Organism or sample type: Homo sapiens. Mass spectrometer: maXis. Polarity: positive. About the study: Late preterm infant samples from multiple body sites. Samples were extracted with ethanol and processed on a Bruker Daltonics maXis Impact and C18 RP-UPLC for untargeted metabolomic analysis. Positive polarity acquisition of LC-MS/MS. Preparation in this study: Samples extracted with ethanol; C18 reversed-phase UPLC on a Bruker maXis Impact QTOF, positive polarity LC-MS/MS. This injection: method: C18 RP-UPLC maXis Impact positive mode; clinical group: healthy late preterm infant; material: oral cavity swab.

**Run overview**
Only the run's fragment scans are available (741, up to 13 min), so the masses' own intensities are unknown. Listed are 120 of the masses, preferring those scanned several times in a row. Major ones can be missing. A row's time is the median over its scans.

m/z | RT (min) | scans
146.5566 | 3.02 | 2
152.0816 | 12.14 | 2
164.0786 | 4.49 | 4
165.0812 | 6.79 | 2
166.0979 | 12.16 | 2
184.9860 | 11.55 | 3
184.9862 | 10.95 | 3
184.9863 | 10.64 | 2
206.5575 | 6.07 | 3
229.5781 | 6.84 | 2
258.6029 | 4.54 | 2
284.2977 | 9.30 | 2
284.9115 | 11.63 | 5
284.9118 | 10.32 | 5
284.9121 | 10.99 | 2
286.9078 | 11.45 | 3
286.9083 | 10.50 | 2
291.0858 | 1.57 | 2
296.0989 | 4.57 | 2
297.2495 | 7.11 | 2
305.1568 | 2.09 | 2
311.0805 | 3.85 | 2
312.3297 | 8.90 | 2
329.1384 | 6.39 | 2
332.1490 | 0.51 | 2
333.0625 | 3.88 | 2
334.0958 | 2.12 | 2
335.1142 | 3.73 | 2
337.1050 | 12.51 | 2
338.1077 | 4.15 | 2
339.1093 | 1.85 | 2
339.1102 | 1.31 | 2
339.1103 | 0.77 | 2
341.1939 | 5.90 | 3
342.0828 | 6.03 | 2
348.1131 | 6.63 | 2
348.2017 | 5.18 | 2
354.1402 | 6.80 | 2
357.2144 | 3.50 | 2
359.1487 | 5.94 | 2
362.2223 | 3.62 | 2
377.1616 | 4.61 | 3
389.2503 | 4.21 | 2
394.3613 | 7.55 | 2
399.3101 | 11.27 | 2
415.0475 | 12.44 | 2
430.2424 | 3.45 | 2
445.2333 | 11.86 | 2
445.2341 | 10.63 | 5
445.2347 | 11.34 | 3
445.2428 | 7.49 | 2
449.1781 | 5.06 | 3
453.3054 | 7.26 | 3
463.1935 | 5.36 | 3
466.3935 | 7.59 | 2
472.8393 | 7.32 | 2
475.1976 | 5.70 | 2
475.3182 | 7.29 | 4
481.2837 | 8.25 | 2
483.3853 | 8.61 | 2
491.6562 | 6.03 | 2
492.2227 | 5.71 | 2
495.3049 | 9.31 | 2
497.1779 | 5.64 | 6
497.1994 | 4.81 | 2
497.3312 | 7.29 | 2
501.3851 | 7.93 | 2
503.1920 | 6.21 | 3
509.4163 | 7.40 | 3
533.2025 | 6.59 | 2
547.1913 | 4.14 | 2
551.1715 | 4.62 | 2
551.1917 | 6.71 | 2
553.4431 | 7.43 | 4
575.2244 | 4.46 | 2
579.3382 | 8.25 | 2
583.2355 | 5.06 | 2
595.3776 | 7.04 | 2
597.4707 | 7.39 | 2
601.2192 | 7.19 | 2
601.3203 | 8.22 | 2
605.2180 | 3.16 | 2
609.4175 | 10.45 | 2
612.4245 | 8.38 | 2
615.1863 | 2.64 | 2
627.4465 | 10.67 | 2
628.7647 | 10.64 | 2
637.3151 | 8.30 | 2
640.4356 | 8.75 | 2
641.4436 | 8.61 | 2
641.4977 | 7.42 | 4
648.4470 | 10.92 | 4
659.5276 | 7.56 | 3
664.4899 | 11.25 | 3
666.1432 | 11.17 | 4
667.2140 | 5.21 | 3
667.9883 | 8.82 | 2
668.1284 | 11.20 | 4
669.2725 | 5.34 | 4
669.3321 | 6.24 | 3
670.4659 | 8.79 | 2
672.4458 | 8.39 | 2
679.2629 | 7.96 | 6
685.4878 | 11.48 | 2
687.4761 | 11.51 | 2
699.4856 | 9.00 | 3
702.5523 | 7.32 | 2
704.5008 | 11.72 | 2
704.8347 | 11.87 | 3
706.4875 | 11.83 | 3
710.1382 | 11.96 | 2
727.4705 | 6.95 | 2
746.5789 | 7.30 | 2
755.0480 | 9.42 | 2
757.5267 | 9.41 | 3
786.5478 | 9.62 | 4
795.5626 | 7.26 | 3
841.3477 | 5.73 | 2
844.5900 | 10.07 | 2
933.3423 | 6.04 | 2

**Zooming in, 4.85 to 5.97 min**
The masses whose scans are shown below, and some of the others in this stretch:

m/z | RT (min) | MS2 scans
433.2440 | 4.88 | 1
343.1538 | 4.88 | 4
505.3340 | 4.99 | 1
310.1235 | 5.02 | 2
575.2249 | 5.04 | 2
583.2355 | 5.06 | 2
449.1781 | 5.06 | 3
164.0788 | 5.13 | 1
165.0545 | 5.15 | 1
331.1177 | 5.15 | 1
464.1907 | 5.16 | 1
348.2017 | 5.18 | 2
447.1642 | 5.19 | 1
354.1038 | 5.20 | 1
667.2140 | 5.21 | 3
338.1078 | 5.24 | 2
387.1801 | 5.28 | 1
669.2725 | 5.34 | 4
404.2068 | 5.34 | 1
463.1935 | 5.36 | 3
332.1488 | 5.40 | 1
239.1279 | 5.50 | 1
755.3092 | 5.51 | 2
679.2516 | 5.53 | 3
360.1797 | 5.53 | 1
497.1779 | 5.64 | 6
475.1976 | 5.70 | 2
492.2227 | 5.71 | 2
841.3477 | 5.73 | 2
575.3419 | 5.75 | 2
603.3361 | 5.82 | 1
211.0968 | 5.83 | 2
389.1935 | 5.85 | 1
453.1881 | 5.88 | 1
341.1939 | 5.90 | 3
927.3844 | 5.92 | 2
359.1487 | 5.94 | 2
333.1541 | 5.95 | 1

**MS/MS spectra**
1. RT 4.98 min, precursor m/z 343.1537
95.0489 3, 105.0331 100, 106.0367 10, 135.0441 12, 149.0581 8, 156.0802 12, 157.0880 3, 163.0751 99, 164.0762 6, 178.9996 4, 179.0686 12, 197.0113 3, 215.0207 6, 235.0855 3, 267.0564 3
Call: Tentatively Di(propylene glycol) dibenzoate, CC(COCC(C)OC(=O)c1ccccc1)OC(=O)c1ccccc1 (C20H22O5, [M+H]+). (p = 0.58). Class: Benzene and substituted derivatives.
Structure candidates for C20H22O5 [M+H]+, most likely first:
- 0.58 Di(propylene glycol) dibenzoate, CC(COCC(C)OC(=O)c1ccccc1)OC(=O)c1ccccc1
- 0.11 2-(2-benzoyloxypropoxy)propyl benzoate, CC(COC(=O)c1ccccc1)OCC(C)OC(=O)c1ccccc1
- 0.10 3-(3-benzoyloxypropoxy)propyl benzoate, O=C(OCCCOCCCOC(=O)c1ccccc1)c1ccccc1
- 0.09 2-(1-benzoyloxypropan-2-yloxy)propyl benzoate, CC(COC(=O)c1ccccc1)OC(C)COC(=O)c1ccccc1
- 0.12 something else
Peak formulas, by exact mass:
- 105.0331 C7H5O+
- 135.0441 C8H7O2+
- 149.0581 C9H9O2+
- 163.0751 C10H11O2+
- 179.0686 C10H11O3+

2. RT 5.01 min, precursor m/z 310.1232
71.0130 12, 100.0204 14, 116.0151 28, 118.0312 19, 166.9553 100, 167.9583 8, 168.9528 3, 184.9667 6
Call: Ion formula probably C12H25NO4PS+. (p = 0.67).
Structure candidates for C12H24NO4PS [M+H]+, most likely first:
- 0.13 CCCCOP(=O)(OCCCC)SC=CC(=O)NC (in silico)
- 0.87 something else
Peak formulas, by exact mass:
- 100.0204 C4H6NS+
- 116.0151 C4H6NOS+
- 118.0312 C4H8NOS+
- 166.9553 C3H4O4PS+

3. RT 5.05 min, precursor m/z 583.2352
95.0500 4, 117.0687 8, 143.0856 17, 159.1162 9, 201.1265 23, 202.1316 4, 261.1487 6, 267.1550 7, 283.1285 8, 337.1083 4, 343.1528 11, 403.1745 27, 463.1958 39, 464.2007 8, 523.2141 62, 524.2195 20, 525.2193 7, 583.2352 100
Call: Ion formula probably C26H40NaO13+. (p = 0.58).
Peak formulas, by exact mass:
- 95.0500 C6H7O+
- 143.0856 C11H11+
- 159.1162 C12H15+
- 261.1487 C16H21O3+
- 283.1285 C16H20NaO3+
- 343.1528 C18H24NaO5+
- 403.1745 C20H28NaO7+
- 523.2141 C24H36NaO11+ (loss of C2H4O2)
- 583.2352 C26H40NaO13+ (precursor)

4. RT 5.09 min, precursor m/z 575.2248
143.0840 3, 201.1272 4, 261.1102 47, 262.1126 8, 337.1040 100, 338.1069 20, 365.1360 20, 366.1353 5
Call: Ion formula probably C31H36NaO9+. (p = 0.60)

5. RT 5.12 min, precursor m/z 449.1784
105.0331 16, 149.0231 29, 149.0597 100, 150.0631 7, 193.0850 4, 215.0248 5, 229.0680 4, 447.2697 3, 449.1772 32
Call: Ion formula probably C21H30NaO9+. A better scan would help confirm this. (p = 0.87).
Peak formulas, by exact mass:
- 105.0331 C7H5O+
- 149.0231 C8H5O3+
- 149.0597 C9H9O2+
- 449.1772 C21H30NaO9+ (precursor)

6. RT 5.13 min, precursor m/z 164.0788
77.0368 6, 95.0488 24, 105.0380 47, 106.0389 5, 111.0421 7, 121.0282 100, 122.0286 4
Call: Composition C10H11O2+; not identified further. What was isolated is the M+1 isotope of that ion. (p = 0.97)

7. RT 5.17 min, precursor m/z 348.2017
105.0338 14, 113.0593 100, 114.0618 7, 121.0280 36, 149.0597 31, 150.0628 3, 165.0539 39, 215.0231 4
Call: [M+NH4]+ of C16H26O7, probably Tetraethylene glycol dimethacrylate, C=C(C)C(=O)OCCOCCOCCOCCOC(=O)C(=C)C. (p = 0.76).
Structure candidates for C16H26O7 [M+NH4]+, most likely first:
- 0.76 Tetraethylene glycol dimethacrylate, C=C(C)C(=O)OCCOCCOCCOCCOC(=O)C(=C)C
- 0.24 something else
Peak formulas, by exact mass:
- 105.0338 C7H5O+
- 113.0593 C6H9O2+ (*CCOC(=O)C(=C)C)
- 121.0280 C7H5O2+
- 149.0597 C9H9O2+
- 165.0539 C9H9O3+

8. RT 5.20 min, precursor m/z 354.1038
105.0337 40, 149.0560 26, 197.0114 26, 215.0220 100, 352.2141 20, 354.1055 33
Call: Not annotated.

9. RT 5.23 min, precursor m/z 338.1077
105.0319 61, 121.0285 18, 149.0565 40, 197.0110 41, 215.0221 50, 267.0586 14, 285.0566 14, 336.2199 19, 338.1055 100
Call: Ion formula probably C18H18NaO5+. What was isolated is the M+1 isotope of that ion.

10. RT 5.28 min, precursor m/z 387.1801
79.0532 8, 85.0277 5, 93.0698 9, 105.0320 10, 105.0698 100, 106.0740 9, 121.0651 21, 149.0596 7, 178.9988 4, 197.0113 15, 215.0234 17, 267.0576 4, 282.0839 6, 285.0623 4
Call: Likely formula C22H26O6 ([M+H]+, ion C22H27O6+). (p = 0.79).
Structure candidates for C22H26O6 [M+H]+, most likely first:
- 0.48 Cc1ccc(C2OC3COC(c4ccc(C)cc4)OC3C(C(O)CO)O2)cc1
- 0.04 Cc1ccccc1C1OC2COC(c3ccccc3C)OC2C(C(O)CO)O1
- 0.04 Cc1ccc(COC2OC3COC(c4ccc(C)cc4)OC3C(O)C2O)cc1
- 0.04 Cc1ccc(C2OCC(C(O)C(O)C3COC(c4ccc(C)cc4)O3)O2)cc1
- 0.03 Cc1ccc(C2OCC(C3OC(c4ccc(C)cc4)OC3C(O)CO)O2)cc1
- 0.37 something else
Peak formulas, by exact mass:
- 79.0532 C6H7+
- 85.0277 C4H5O2+
- 93.0698 C7H9+
- 105.0320 C7H5O+
- 105.0698 C8H9+
- 121.0651 C8H9O+
- 149.0596 C9H9O2+

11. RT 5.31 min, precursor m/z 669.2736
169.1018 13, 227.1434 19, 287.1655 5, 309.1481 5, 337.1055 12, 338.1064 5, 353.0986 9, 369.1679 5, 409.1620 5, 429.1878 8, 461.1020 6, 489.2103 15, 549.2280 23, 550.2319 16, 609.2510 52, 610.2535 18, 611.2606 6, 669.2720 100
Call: Ion formula probably C30H46NaO15+. (p = 0.69).
Peak formulas, by exact mass:
- 169.1018 C13H13+
- 227.1434 C16H19O+
- 287.1655 C18H23O3+
- 369.1679 C20H26NaO5+
- 409.1620 C15H30NaO11+
- 429.1878 C22H30NaO7+
- 489.2103 C24H34NaO9+
- 669.2720 C30H46NaO15+ (precursor)

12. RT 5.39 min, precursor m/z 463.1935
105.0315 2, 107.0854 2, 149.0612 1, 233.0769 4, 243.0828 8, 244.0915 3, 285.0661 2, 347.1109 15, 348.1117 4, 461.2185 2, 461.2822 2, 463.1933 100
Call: Ion formula probably C22H32NaO9+. (p = 0.80).
Peak formulas, by exact mass:
- 107.0854 C8H11+
- 233.0769 C11H14NaO4+
- 347.1109 C16H20NaO7+
- 463.1933 C22H32NaO9+ (precursor)

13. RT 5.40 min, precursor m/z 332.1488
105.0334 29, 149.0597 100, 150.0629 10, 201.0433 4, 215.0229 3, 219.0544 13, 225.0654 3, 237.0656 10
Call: Tentatively Diethylene glycol dibenzoate, O=C(OCCOCCOC(=O)c1ccccc1)c1ccccc1 or a related isomer (C18H18O5, [M+NH4]+). (p = 0.55).
Structure candidates for C18H18O5 [M+NH4]+, most likely first:
- 0.34 Diethylene glycol dibenzoate, O=C(OCCOCCOC(=O)c1ccccc1)c1ccccc1
- 0.66 something else
Peak formulas, by exact mass:
- 105.0334 C7H5O+
- 149.0597 C9H9O2+

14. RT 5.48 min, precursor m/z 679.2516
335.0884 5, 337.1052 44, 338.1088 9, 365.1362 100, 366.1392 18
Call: Tentative formulas, best first: C40H39O10+, score 0.14.

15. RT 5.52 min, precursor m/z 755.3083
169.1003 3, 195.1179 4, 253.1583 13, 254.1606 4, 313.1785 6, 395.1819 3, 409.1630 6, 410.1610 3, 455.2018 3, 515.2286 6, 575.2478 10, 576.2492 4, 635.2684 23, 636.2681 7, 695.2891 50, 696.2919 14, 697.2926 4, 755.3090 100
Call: Ion formula probably C34H52NaO17+. (p = 0.67).
Peak formulas, by exact mass:
- 169.1003 C13H13+
- 195.1179 C15H15+
- 455.2018 C24H32NaO7+
- 755.3090 C34H52NaO17+ (precursor)

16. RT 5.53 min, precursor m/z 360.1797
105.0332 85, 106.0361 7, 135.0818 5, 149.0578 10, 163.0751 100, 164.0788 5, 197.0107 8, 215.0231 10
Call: Tentatively Di(propylene glycol) dibenzoate, CC(COCC(C)OC(=O)c1ccccc1)OC(=O)c1ccccc1 (C20H22O5, [M+NH4]+). (p = 0.62). Class: Benzene and substituted derivatives.
Structure candidates for C20H22O5 [M+NH4]+, most likely first:
- 0.62 Di(propylene glycol) dibenzoate, CC(COCC(C)OC(=O)c1ccccc1)OC(=O)c1ccccc1
- 0.14 2-(2-benzoyloxypropoxy)propyl benzoate, CC(COC(=O)c1ccccc1)OCC(C)OC(=O)c1ccccc1
- 0.06 2-(1-benzoyloxypropan-2-yloxy)propyl benzoate, CC(COC(=O)c1ccccc1)OC(C)COC(=O)c1ccccc1
- 0.04 3-(3-benzoyloxypropoxy)propyl benzoate, O=C(OCCCOCCCOC(=O)c1ccccc1)c1ccccc1
- 0.14 something else
Peak formulas, by exact mass:
- 105.0332 C7H5O+
- 135.0818 C9H11O+
- 149.0578 C9H9O2+
- 163.0751 C10H11O2+

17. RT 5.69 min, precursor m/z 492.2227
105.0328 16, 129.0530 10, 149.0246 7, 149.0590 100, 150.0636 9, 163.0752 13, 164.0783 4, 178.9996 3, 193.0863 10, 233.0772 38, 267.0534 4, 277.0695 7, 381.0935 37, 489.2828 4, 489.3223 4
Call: Likely formula C25H30O9 ([M+NH4]+, ion C25H34NO9+). (p = 0.84). Class: Benzene and substituted derivatives. Another ion of the same compound would help confirm this.
Peak formulas, by exact mass:
- 105.0328 C7H5O+
- 129.0530 C6H9O3+
- 149.0246 C8H5O3+
- 149.0590 C9H9O2+
- 163.0752 C10H11O2+
- 193.0863 C11H13O3+
- 277.0695 C14H13O6+

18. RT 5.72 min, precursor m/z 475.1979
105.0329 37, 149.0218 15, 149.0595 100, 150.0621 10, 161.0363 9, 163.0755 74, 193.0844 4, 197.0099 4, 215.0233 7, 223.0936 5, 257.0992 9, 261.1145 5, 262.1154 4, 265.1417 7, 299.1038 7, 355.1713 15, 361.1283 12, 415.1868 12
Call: Elutes with scan 17, and together they fit one molecule, C25H30O9, as [M+NH4]+ there and [M+H]+ here. So this ion is probably C25H31O9+.
Peak formulas, by exact mass:
- 105.0329 C7H5O+
- 149.0218 C8H5O3+
- 149.0595 C9H9O2+
- 163.0755 C10H11O2+
- 193.0844 C11H13O3+
- 223.0936 C12H15O4+
- 257.0992 C12H17O6+
- 265.1417 C15H21O4+
- 355.1713 C18H27O7+
- 361.1283 C19H21O7+

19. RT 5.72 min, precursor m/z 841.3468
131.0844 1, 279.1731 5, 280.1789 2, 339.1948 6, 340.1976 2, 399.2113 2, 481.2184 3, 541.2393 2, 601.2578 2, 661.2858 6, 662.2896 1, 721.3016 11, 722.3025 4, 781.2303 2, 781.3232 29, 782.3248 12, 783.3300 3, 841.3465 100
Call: Mass differences fit C2H4O2 to 781.3232, C6H12O6 to 661.2858.

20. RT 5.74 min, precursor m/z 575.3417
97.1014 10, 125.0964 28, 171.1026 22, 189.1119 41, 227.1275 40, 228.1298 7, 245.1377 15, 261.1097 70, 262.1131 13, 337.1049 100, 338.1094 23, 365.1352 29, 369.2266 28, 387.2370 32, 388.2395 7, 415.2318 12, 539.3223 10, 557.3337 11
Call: Ion formula probably C29H51O11+. (p = 0.72).
Peak formulas, by exact mass:
- 97.1014 C7H13+
- 125.0964 C8H13O+
- 171.1026 C9H15O3+
- 189.1119 C9H17O4+
- 227.1275 C12H19O4+
- 245.1377 C12H21O5+
- 261.1097 C15H17O4+
- 369.2266 C20H33O6+
- 387.2370 C20H35O7+
- 415.2318 C21H35O8+
- 539.3223 C29H47O9+ (loss of 2 H2O)
- 557.3337 C29H49O10+ (loss of H2O)

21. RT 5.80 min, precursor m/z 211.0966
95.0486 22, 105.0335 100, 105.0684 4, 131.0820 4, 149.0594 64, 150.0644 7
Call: [M+H]+ of C11H14O4, probably 2-(2-Hydroxyethoxy)ethyl benzoate, O=C(OCCOCCO)c1ccccc1. (p = 0.71). Class: Benzene and substituted derivatives. A better scan would help confirm this.
Structure candidates for C11H14O4 [M+H]+, most likely first:
- 0.71 2-(2-Hydroxyethoxy)ethyl benzoate, O=C(OCCOCCO)c1ccccc1
- 0.29 something else
Peak formulas, by exact mass:
- 95.0486 C6H7O+
- 105.0335 C7H5O+ benzoyl
- 149.0594 C9H9O2+ (*CCOC(=O)c1ccccc1)

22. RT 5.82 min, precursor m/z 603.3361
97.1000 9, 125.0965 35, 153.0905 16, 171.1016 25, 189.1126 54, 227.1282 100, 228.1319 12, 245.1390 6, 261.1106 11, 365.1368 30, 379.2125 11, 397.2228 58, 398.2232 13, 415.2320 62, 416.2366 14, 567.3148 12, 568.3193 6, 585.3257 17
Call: Ion formula probably C30H51O12+.
Peak formulas, by exact mass:
- 97.1000 C7H13+
- 125.0965 C8H13O+
- 153.0905 C9H13O2+
- 171.1016 C9H15O3+
- 189.1126 C9H17O4+
- 227.1282 C12H19O4+
- 245.1390 C12H21O5+
- 261.1106 C15H17O4+
- 379.2125 C21H31O6+
- 397.2228 C21H33O7+
- 415.2320 C21H35O8+
- 567.3148 C30H47O10+ (loss of 2 H2O)
- 585.3257 C30H49O11+ (loss of H2O)

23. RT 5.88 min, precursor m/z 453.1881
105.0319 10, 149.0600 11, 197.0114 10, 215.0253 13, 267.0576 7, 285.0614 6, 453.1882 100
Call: Ion formula probably C24H30NaO7+. Another ion of the same compound would help confirm this.

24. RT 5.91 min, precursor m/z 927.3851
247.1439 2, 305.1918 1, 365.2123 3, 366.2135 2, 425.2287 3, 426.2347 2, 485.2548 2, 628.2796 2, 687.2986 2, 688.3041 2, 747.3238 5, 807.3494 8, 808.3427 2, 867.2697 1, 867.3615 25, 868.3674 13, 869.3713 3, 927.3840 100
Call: Mass differences fit C2H4O2 to 867.3615, C6H12O6 to 747.3238.

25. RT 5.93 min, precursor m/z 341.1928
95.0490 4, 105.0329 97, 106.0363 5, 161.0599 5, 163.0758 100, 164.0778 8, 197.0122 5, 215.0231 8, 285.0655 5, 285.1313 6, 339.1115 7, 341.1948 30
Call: Tentative formulas, best first: C13H29N2O8+, score 0.09.

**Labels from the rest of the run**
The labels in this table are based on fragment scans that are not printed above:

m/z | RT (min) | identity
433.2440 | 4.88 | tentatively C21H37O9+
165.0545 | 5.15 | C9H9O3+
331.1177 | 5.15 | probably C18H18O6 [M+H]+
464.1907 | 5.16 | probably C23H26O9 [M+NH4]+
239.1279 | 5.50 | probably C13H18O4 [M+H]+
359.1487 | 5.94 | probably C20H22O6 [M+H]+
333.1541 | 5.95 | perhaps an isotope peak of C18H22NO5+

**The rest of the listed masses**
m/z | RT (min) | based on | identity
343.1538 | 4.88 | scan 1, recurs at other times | tentatively Di(propylene glycol) dibenzoate, C20H22O5 [M+H]+, usually a lab contaminant (perhaps background, or a peak's tail)
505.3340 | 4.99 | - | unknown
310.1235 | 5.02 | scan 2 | tentatively C12H25NO4PS+
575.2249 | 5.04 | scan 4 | tentatively C31H36NaO9+
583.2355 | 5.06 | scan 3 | tentatively C26H40NaO13+
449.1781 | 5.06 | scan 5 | tentatively C21H30NaO9+
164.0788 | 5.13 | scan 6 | perhaps an isotope peak of C10H11O2+
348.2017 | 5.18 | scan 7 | likely Tetraethylene glycol dimethacrylate, C16H26O7 [M+NH4]+, usually a lab contaminant
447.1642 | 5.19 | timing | probably [M+H]+ of the molecule that gives 464.1907 (C23H26O9)
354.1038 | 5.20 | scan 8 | unknown
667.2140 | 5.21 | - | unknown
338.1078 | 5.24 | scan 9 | perhaps an isotope peak of C18H18NaO5+
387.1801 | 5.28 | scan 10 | probably C22H26O6 [M+H]+
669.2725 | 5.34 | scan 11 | tentatively C30H46NaO15+
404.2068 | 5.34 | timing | probably [M+NH4]+ of the molecule that gives 387.1801 (C22H26O6)
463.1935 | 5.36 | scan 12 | tentatively C22H32NaO9+
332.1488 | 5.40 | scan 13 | tentatively Diethylene glycol dibenzoate or an isomer, C18H18O5 [M+NH4]+, usually a lab contaminant
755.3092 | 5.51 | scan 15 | tentatively C34H52NaO17+
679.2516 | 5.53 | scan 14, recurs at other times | unknown (perhaps background, or a peak's tail)
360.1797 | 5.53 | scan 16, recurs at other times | tentatively Di(propylene glycol) dibenzoate, C20H22O5 [M+NH4]+, usually a lab contaminant (perhaps background, or a peak's tail)
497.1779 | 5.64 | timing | probably [M+Na]+ of the molecule that gives 475.1976 (C25H30O9)
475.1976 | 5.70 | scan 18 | probably C25H30O9 [M+H]+
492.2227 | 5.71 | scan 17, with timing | probably [M+NH4]+ of the molecule that gives 475.1976 (C25H30O9)
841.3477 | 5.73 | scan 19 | unknown
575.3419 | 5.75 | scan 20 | tentatively C29H51O11+
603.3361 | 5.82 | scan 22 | tentatively C30H51O12+
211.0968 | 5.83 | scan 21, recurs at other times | likely 2-(2-Hydroxyethoxy)ethyl benzoate, C11H14O4 [M+H]+, usually a lab contaminant (perhaps background, or a peak's tail)
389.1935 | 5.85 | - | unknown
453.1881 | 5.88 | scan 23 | tentatively C24H30NaO7+
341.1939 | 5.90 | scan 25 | unknown
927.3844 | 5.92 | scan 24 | unknown

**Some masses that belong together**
- At 5.16 min, 2 masses probably come from one molecule, C23H26O9: 464.1907 [M+NH4]+ and 447.1642 [M+H]+.
- At 5.28 min, 2 masses probably come from one molecule, C22H26O6: 387.1801 [M+H]+ and 404.2068 [M+NH4]+.
- At 5.70 min, 3 masses probably come from one molecule, C25H30O9: 475.1976 [M+H]+, 497.1779 [M+Na]+ and 492.2227 [M+NH4]+.